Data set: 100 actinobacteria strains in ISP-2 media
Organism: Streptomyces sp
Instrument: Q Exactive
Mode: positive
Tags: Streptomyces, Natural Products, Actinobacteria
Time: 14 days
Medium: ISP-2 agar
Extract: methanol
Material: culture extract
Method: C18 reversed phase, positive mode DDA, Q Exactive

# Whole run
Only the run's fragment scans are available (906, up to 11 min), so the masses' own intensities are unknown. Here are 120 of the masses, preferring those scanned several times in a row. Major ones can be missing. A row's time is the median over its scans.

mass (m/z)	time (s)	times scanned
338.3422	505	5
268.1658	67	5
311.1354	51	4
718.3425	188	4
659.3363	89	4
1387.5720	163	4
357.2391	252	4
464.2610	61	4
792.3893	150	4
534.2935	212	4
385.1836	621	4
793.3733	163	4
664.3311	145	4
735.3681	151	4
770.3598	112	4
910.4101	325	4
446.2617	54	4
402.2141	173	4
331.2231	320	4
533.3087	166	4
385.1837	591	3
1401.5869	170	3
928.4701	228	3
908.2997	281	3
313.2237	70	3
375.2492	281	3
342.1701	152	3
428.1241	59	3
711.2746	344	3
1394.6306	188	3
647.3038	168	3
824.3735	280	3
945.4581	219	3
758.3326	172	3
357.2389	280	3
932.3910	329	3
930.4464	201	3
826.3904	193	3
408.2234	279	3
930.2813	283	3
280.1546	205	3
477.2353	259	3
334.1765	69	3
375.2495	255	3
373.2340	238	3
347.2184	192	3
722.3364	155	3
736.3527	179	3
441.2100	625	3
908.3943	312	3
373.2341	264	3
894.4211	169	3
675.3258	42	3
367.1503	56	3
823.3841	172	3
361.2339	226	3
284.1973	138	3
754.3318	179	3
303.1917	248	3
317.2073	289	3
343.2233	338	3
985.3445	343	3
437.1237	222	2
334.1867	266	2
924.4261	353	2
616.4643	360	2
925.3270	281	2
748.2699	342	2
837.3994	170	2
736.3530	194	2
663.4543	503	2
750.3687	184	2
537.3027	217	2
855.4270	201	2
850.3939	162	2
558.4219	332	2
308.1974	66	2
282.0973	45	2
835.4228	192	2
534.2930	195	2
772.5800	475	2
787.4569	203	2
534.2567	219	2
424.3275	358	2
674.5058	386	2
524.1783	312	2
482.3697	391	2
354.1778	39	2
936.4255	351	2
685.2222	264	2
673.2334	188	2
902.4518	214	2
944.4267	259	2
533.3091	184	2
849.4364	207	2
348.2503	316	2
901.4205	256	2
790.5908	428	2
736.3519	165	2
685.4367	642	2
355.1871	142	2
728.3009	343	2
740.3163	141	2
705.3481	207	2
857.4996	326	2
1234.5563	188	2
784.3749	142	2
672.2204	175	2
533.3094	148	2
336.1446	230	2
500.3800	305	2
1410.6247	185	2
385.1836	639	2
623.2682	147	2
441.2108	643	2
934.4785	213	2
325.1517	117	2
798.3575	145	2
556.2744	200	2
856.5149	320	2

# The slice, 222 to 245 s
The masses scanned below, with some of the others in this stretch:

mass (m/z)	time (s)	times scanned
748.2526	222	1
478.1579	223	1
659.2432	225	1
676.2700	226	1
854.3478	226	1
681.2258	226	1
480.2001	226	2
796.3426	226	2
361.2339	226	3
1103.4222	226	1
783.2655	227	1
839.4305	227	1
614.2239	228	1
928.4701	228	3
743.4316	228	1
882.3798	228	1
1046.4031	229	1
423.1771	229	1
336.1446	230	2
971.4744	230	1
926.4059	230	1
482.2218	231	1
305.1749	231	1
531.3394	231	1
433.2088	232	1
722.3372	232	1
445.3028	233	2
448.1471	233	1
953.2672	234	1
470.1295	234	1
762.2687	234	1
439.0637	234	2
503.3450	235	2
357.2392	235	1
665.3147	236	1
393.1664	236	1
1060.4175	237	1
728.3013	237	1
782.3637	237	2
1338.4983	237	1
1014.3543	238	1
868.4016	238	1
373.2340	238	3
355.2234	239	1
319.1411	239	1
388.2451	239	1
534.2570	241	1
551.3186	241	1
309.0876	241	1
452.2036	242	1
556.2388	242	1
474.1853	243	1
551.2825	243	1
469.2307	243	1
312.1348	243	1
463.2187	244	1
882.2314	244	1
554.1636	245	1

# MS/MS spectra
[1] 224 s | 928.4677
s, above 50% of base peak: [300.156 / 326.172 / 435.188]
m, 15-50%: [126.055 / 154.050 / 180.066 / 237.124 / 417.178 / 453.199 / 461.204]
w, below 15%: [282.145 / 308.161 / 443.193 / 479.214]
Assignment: Small ions: 154.050 C7H8NO3+, 126.055 C6H8NO2+.

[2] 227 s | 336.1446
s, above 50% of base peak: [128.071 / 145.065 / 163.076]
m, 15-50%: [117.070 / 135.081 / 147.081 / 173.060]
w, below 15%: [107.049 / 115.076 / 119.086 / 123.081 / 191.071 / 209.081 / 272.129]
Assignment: Composition C17H22NO6+; not identified further.
Peak formulas, by exact mass: 272.129 C16H18NO3+ loss of CH2O2 + H2O; 209.081 C11H13O4+; 191.071 C11H11O3+; 173.060 C11H9O2+; 163.076 C10H11O2+; 147.081 C10H11O+; 145.065 C10H9O+; 135.081 C9H11O+; 128.071 C6H10NO2+; 123.081 C8H11O+; 119.086 C9H11+; 117.070 C9H9+; 115.076 C6H11O2+; 107.049 C7H7O+

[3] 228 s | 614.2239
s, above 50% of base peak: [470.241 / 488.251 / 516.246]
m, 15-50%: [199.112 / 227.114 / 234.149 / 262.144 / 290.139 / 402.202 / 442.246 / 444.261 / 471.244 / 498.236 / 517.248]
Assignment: Precursor loses H3PO4 to 516.246.

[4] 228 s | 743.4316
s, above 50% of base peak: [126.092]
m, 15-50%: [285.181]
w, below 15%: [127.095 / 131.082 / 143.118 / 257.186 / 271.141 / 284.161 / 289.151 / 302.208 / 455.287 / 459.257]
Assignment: Small ions: 143.118 C7H15N2O+, 126.092 C7H12NO+.

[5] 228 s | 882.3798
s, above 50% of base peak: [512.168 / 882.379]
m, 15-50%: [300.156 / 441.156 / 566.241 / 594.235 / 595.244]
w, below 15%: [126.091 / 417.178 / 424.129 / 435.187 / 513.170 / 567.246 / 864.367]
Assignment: Precursor loses H2O to 864.367. Small ions: 126.091 C7H12NO+.

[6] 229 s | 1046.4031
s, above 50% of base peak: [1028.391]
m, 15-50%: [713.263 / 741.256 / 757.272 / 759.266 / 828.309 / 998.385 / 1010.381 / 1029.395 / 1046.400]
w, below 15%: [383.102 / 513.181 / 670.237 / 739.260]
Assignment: Precursor loses H2O to 1028.391, 2 H2O to 1010.381.

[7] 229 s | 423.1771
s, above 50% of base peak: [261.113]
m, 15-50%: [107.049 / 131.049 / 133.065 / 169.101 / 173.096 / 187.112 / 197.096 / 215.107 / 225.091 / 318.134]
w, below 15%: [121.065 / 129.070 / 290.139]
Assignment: Small ions: 169.101 C13H13+, 129.070 C10H9+, 121.065 C8H9O+, 107.049 C7H7O+. Formula candidates: C20H27N2O8+ 0.20.

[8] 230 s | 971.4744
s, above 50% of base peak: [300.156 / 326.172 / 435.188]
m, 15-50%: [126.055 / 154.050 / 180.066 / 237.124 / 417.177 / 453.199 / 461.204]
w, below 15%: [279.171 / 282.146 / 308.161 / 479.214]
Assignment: Small ions: 154.050 C7H8NO3+, 126.055 C6H8NO2+.

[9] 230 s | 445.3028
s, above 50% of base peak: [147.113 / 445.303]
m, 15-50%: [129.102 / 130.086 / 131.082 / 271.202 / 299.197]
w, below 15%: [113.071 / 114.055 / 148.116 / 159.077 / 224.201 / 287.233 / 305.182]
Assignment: Ion C21H41N4O6+, likely [M+H]+ of C21H40N4O6; structure open. Class: Carboxylic acids and derivatives.
Peak formulas, by exact mass: 445.303 C21H41N4O6+ precursor; 305.182 C12H25N4O5+; 299.197 C15H27N2O4+; 271.202 C14H27N2O3+; 147.113 C6H15N2O2+; 131.082 C5H11N2O2+; 130.086 C6H12NO2+; 129.102 C6H13N2O+; 114.055 C5H8NO2+; 113.071 C5H9N2O+

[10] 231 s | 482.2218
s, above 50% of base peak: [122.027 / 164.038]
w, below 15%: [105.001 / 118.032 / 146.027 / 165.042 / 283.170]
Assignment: Formula candidates: C24H36NO7S+ 0.10.

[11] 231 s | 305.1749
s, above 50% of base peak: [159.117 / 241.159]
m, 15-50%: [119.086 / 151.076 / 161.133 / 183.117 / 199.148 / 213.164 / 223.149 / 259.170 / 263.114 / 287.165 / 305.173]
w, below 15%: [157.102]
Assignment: Composition C18H25O4+; not identified further.
Peak formulas, by exact mass: 305.173 C18H25O4+ precursor; 287.165 C18H23O3+ loss of H2O; 259.170 C17H23O2+ loss of CH2O2; 241.159 C17H21O+ loss of CH2O2 + H2O; 223.149 C17H19+; 213.164 C16H21+ loss of C2H4O4; 199.148 C15H19+; 183.117 C14H15+; 161.133 C12H17+; 159.117 C12H15+; 157.102 C12H13+; 151.076 C9H11O2+; 119.086 C9H11+

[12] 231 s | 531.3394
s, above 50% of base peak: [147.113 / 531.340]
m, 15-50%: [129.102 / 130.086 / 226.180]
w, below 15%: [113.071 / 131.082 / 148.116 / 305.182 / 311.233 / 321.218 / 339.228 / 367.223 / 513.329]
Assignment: Best ion formula, uncertain: C25H47N4O8+.
Peak formulas, by exact mass: 531.340 C25H47N4O8+ precursor; 513.329 C25H45N4O7+ loss of H2O; 367.223 C19H31N2O5+; 311.233 C17H31N2O3+; 305.182 C12H25N4O5+; 226.180 C13H24NO2+; 147.113 C6H15N2O2+; 130.086 C6H12NO2+; 129.102 C6H13N2O+; 113.071 C5H9N2O+

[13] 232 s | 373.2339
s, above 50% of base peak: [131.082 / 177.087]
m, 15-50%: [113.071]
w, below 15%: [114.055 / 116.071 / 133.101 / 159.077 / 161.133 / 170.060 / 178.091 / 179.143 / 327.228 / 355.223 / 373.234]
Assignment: Ion C18H33N2O6+, likely [M+H]+ of C18H32N2O6; structure open.
Peak formulas, by exact mass: 373.234 C18H33N2O6+ precursor; 355.223 C18H31N2O5+ loss of H2O; 327.228 C17H31N2O4+ loss of CH2O2; 177.087 C6H13N2O4+; 170.060 C11H8NO+; 161.133 C12H17+; 159.077 C6H11N2O3+; 131.082 C5H11N2O2+; 116.071 C5H10NO2+; 114.055 C5H8NO2+; 113.071 C5H9N2O+

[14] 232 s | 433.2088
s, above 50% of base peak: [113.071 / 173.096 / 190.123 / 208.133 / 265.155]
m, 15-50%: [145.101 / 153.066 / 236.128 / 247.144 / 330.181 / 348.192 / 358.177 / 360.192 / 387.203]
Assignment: Best ion formula, uncertain: C21H29N4O6+.
Peak formulas, by exact mass: 387.203 C20H27N4O4+ loss of CH2O2; 360.192 C19H26N3O4+ loss of C2H3NO2; 358.177 C19H24N3O4+ loss of C2H5NO2; 348.192 C18H26N3O4+ loss of C3H3NO2; 330.181 C18H24N3O3+; 265.155 C14H21N2O3+; 247.144 C14H19N2O2+; 236.128 C13H18NO3+; 208.133 C12H18NO2+; 190.123 C12H16NO+; 173.096 C12H13O+; 153.066 C7H9N2O2+; 145.101 C11H13+; 113.071 C5H9N2O+

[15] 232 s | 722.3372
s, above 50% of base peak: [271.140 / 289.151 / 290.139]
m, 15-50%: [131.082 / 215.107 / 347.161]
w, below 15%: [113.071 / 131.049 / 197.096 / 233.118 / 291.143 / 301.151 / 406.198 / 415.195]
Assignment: Small ions: 131.082 C5H11N2O2+, 113.071 C5H9N2O+.

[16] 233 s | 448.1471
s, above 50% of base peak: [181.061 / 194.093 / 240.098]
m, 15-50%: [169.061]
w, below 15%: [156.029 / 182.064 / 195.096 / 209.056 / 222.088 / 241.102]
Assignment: Best ion formula, uncertain: C22H23N3NaO6+. Another ion of the same compound would help confirm this.
Peak formulas, by exact mass: 194.093 C9H12N3O2+; 181.061 C8H9N2O3+; 169.061 C7H9N2O3+; 156.029 C6H6NO4+

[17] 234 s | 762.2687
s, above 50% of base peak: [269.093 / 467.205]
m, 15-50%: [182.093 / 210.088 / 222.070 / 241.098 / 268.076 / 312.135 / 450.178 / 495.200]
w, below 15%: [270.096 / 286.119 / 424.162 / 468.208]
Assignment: Best ion formula, uncertain: C39H44N3O11S+.
Peak formulas, by exact mass: 312.135 C17H18N3O3+; 286.119 C15H16N3O3+; 269.093 C15H13N2O3+; 241.098 C14H13N2O2+; 222.070 C10H12N3OS+; 210.088 C9H12N3O3+; 182.093 C8H12N3O2+
Ranked candidates for C39H43N3O11S [M+H]+: 24% Trabectedin, COc1cc2c(cc1O)CCNC21CSC2c3c(OC(C)=O)c(C)c4c(c3C(COC1=O)N1C(O)C3Cc5cc(C)c(OC)c(O)c5C(C21)N3C)OCO4; 76% not listed

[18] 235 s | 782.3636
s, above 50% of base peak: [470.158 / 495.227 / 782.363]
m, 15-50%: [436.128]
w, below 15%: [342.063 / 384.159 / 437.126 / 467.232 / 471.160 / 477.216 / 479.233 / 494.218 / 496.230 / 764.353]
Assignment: Best ion formula, uncertain: C31H53N9NaO13+.
Peak formulas, by exact mass: 782.363 C31H53N9NaO13+ precursor; 764.353 C31H51N9NaO12+ loss of H2O

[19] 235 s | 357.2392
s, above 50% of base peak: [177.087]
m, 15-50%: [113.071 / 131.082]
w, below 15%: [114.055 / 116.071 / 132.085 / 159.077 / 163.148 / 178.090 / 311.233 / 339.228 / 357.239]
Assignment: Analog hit: 3-hydroxylauroyl threonine | CCCCCCCCCC(O)CC(=O)NC(C(=O)O)C(C)O | [M+H-H2O]+ | delta +57.0215 | +C2H3NO. (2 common, 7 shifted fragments) Ion formula C18H33N2O5+. The link is tentative.
Peak formulas, by exact mass: 357.239 C18H33N2O5+ precursor; 339.228 C18H31N2O4+ loss of H2O; 311.233 C17H31N2O3+ loss of CH2O2; 177.087 C6H13N2O4+; 163.148 C12H19+; 159.077 C6H11N2O3+; 131.082 C5H11N2O2+; 116.071 C5H10NO2+; 113.071 C5H9N2O+

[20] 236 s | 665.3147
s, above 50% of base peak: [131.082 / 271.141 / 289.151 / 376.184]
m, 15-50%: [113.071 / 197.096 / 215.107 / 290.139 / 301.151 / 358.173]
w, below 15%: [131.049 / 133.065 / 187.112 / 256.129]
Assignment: Small ions: 131.082 C5H11N2O2+, 113.071 C5H9N2O+.

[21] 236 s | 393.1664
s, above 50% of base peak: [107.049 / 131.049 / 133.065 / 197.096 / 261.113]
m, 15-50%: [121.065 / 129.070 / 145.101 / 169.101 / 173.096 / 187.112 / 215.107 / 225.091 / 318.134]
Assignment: Precursor loses C2H5NO2 to 318.134. Small ions: 169.101 C13H13+, 145.101 C11H13+, 129.070 C10H9+, 121.065 C8H9O+, 107.049 C7H7O+. Formula candidates: C19H25N2O7+ 0.30.

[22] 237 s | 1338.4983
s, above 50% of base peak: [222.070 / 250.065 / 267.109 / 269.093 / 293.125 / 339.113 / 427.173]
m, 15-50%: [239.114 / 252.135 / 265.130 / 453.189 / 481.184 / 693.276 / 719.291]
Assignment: Unknown.

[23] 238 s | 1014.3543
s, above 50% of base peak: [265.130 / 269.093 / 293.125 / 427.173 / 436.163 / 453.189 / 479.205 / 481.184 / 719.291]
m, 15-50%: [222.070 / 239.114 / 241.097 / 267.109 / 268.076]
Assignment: Unknown.

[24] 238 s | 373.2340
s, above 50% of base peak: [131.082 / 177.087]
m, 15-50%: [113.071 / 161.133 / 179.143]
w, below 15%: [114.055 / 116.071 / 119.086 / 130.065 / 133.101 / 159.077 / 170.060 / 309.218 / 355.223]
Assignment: Ion C18H33N2O6+, likely [M+H]+ of C18H32N2O6; structure open.
Peak formulas, by exact mass: 355.223 C18H31N2O5+ loss of H2O; 309.218 C17H29N2O3+ loss of CH2O2 + H2O; 179.143 C12H19O+; 177.087 C6H13N2O4+; 170.060 C11H8NO+; 161.133 C12H17+; 159.077 C6H11N2O3+; 133.101 C10H13+; 131.082 C5H11N2O2+; 130.065 C9H8N+; 119.086 C9H11+; 116.071 C5H10NO2+; 114.055 C5H8NO2+; 113.071 C5H9N2O+

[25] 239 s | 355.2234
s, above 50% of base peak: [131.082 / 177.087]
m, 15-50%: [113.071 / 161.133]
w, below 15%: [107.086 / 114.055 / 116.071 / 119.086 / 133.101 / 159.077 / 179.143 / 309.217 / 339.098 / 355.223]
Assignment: Elutes with scan 13, and together they fit one molecule, C18H32N2O6, as [M+H]+ there and [M+H-H2O]+ here. That would make the ion C18H31N2O5+.
Peak formulas, by exact mass: 355.223 C18H31N2O5+ precursor; 309.217 C17H29N2O3+ loss of CH2O2; 179.143 C12H19O+; 177.087 C6H13N2O4+; 161.133 C12H17+; 159.077 C6H11N2O3+; 133.101 C10H13+; 131.082 C5H11N2O2+; 119.086 C9H11+; 116.071 C5H10NO2+; 114.055 C5H8NO2+; 113.071 C5H9N2O+

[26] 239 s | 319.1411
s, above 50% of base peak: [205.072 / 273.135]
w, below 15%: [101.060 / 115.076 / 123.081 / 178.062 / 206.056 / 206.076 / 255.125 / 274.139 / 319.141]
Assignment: Ion C15H19N4O4+, likely [M+H]+ of C15H18N4O4; structure open.
Peak formulas, by exact mass: 319.141 C15H19N4O4+ precursor; 273.135 C14H17N4O2+ loss of CH2O2; 206.056 C9H8N3O3+; 205.072 C9H9N4O2+
Ranked candidates for C15H18N4O4 [M+H]+: 15% CCC(C)C(NC(=O)c1ccc2nc(C)[nH]c(=O)c2n1)C(=O)O (in silico); 85% not listed

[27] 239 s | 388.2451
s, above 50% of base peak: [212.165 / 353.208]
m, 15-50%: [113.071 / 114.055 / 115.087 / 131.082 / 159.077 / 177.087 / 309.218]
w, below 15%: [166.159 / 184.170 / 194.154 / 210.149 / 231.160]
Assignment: Ion C18H34N3O6+, likely [M+H]+ of C18H33N3O6; structure open.
Peak formulas, by exact mass: 353.208 C18H29N2O5+ loss of H2O + NH3; 309.218 C17H29N2O3+ loss of CH5NO3; 231.160 C12H23O4+; 212.165 C12H22NO2+; 210.149 C12H20NO2+; 194.154 C12H20NO+; 184.170 C11H22NO+; 177.087 C6H13N2O4+; 166.159 C11H20N+; 159.077 C6H11N2O3+; 131.082 C5H11N2O2+; 115.087 C5H11N2O+; 114.055 C5H8NO2+; 113.071 C5H9N2O+
Ranked candidates for C18H33N3O6 [M+H]+: 23% NC(=O)NCCCC(NC(=O)CCCCCCCCCCC(=O)O)C(=O)O (in silico); 77% not listed

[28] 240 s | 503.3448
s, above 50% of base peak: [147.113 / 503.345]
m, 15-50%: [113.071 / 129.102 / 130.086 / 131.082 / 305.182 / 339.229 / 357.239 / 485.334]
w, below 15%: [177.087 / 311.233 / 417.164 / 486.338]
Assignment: Precursor loses H2O to 485.334. Small ions: 147.113 C6H15N2O2+, 131.082 C5H11N2O2+, 130.086 C6H12NO2+, 129.102 C6H13N2O+, 113.071 C5H9N2O+. Formula candidates: C24H47N4O7+ 0.08.

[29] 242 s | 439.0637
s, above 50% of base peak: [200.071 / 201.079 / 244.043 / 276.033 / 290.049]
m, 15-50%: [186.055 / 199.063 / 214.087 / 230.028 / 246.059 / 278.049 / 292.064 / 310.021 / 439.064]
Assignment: Precursor loses C5H7NO3 to 310.021. Formula candidates: C18H19N2O7S2+ 0.25.

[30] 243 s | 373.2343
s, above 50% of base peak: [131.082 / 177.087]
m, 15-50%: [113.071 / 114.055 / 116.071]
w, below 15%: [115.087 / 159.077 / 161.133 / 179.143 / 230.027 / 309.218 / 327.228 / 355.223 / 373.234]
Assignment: Ion C18H33N2O6+, likely [M+H]+ of C18H32N2O6; structure open.
Peak formulas, by exact mass: 373.234 C18H33N2O6+ precursor; 355.223 C18H31N2O5+ loss of H2O; 327.228 C17H31N2O4+ loss of CH2O2; 309.218 C17H29N2O3+ loss of CH2O2 + H2O; 179.143 C12H19O+; 177.087 C6H13N2O4+; 161.133 C12H17+; 159.077 C6H11N2O3+; 131.082 C5H11N2O2+; 116.071 C5H10NO2+; 115.087 C5H11N2O+; 114.055 C5H8NO2+; 113.071 C5H9N2O+

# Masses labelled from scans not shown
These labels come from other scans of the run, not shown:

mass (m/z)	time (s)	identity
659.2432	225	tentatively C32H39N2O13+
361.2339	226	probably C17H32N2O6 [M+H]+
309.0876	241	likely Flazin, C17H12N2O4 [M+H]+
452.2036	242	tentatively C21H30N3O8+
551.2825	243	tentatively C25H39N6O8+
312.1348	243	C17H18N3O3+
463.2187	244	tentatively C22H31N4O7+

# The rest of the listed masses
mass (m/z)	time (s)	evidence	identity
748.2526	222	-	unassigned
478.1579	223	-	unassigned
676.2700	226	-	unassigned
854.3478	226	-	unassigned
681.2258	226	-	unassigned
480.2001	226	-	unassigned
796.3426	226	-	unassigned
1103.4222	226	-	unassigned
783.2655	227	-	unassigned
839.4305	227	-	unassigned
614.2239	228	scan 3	unassigned
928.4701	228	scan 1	unassigned
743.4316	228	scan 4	unassigned
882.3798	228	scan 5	unassigned
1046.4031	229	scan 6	unassigned
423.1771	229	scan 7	unassigned
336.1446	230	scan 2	C17H22NO6+
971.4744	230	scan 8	unassigned
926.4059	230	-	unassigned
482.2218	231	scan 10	unassigned
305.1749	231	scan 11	C18H25O4+
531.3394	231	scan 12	tentatively C25H47N4O8+
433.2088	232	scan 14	tentatively C21H29N4O6+
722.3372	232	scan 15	unassigned
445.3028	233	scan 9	probably C21H40N4O6 [M+H]+
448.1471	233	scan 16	tentatively C22H23N3NaO6+
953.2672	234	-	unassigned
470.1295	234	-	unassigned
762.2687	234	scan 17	tentatively C39H44N3O11S+
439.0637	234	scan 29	unassigned
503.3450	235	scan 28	unassigned
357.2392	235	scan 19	C18H33N2O5+
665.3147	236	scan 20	unassigned
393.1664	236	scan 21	unassigned
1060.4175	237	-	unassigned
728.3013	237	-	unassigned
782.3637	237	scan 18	tentatively C31H53N9NaO13+
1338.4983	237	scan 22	unassigned
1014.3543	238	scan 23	unassigned
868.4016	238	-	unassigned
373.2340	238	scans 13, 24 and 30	probably C18H32N2O6 [M+H]+
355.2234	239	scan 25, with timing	probably [M+H-H2O]+ of the molecule that gives 373.2340 (C18H32N2O6)
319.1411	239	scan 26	probably C15H18N4O4 [M+H]+
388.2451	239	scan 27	probably C18H33N3O6 [M+H]+
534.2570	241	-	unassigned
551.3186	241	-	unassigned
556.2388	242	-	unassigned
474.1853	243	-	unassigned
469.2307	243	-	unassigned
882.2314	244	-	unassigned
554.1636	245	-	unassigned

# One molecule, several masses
- At 238 s, 2 masses probably come from one molecule, C18H32N2O6: 373.2340 [M+H]+ and 355.2234 [M+H-H2O]+.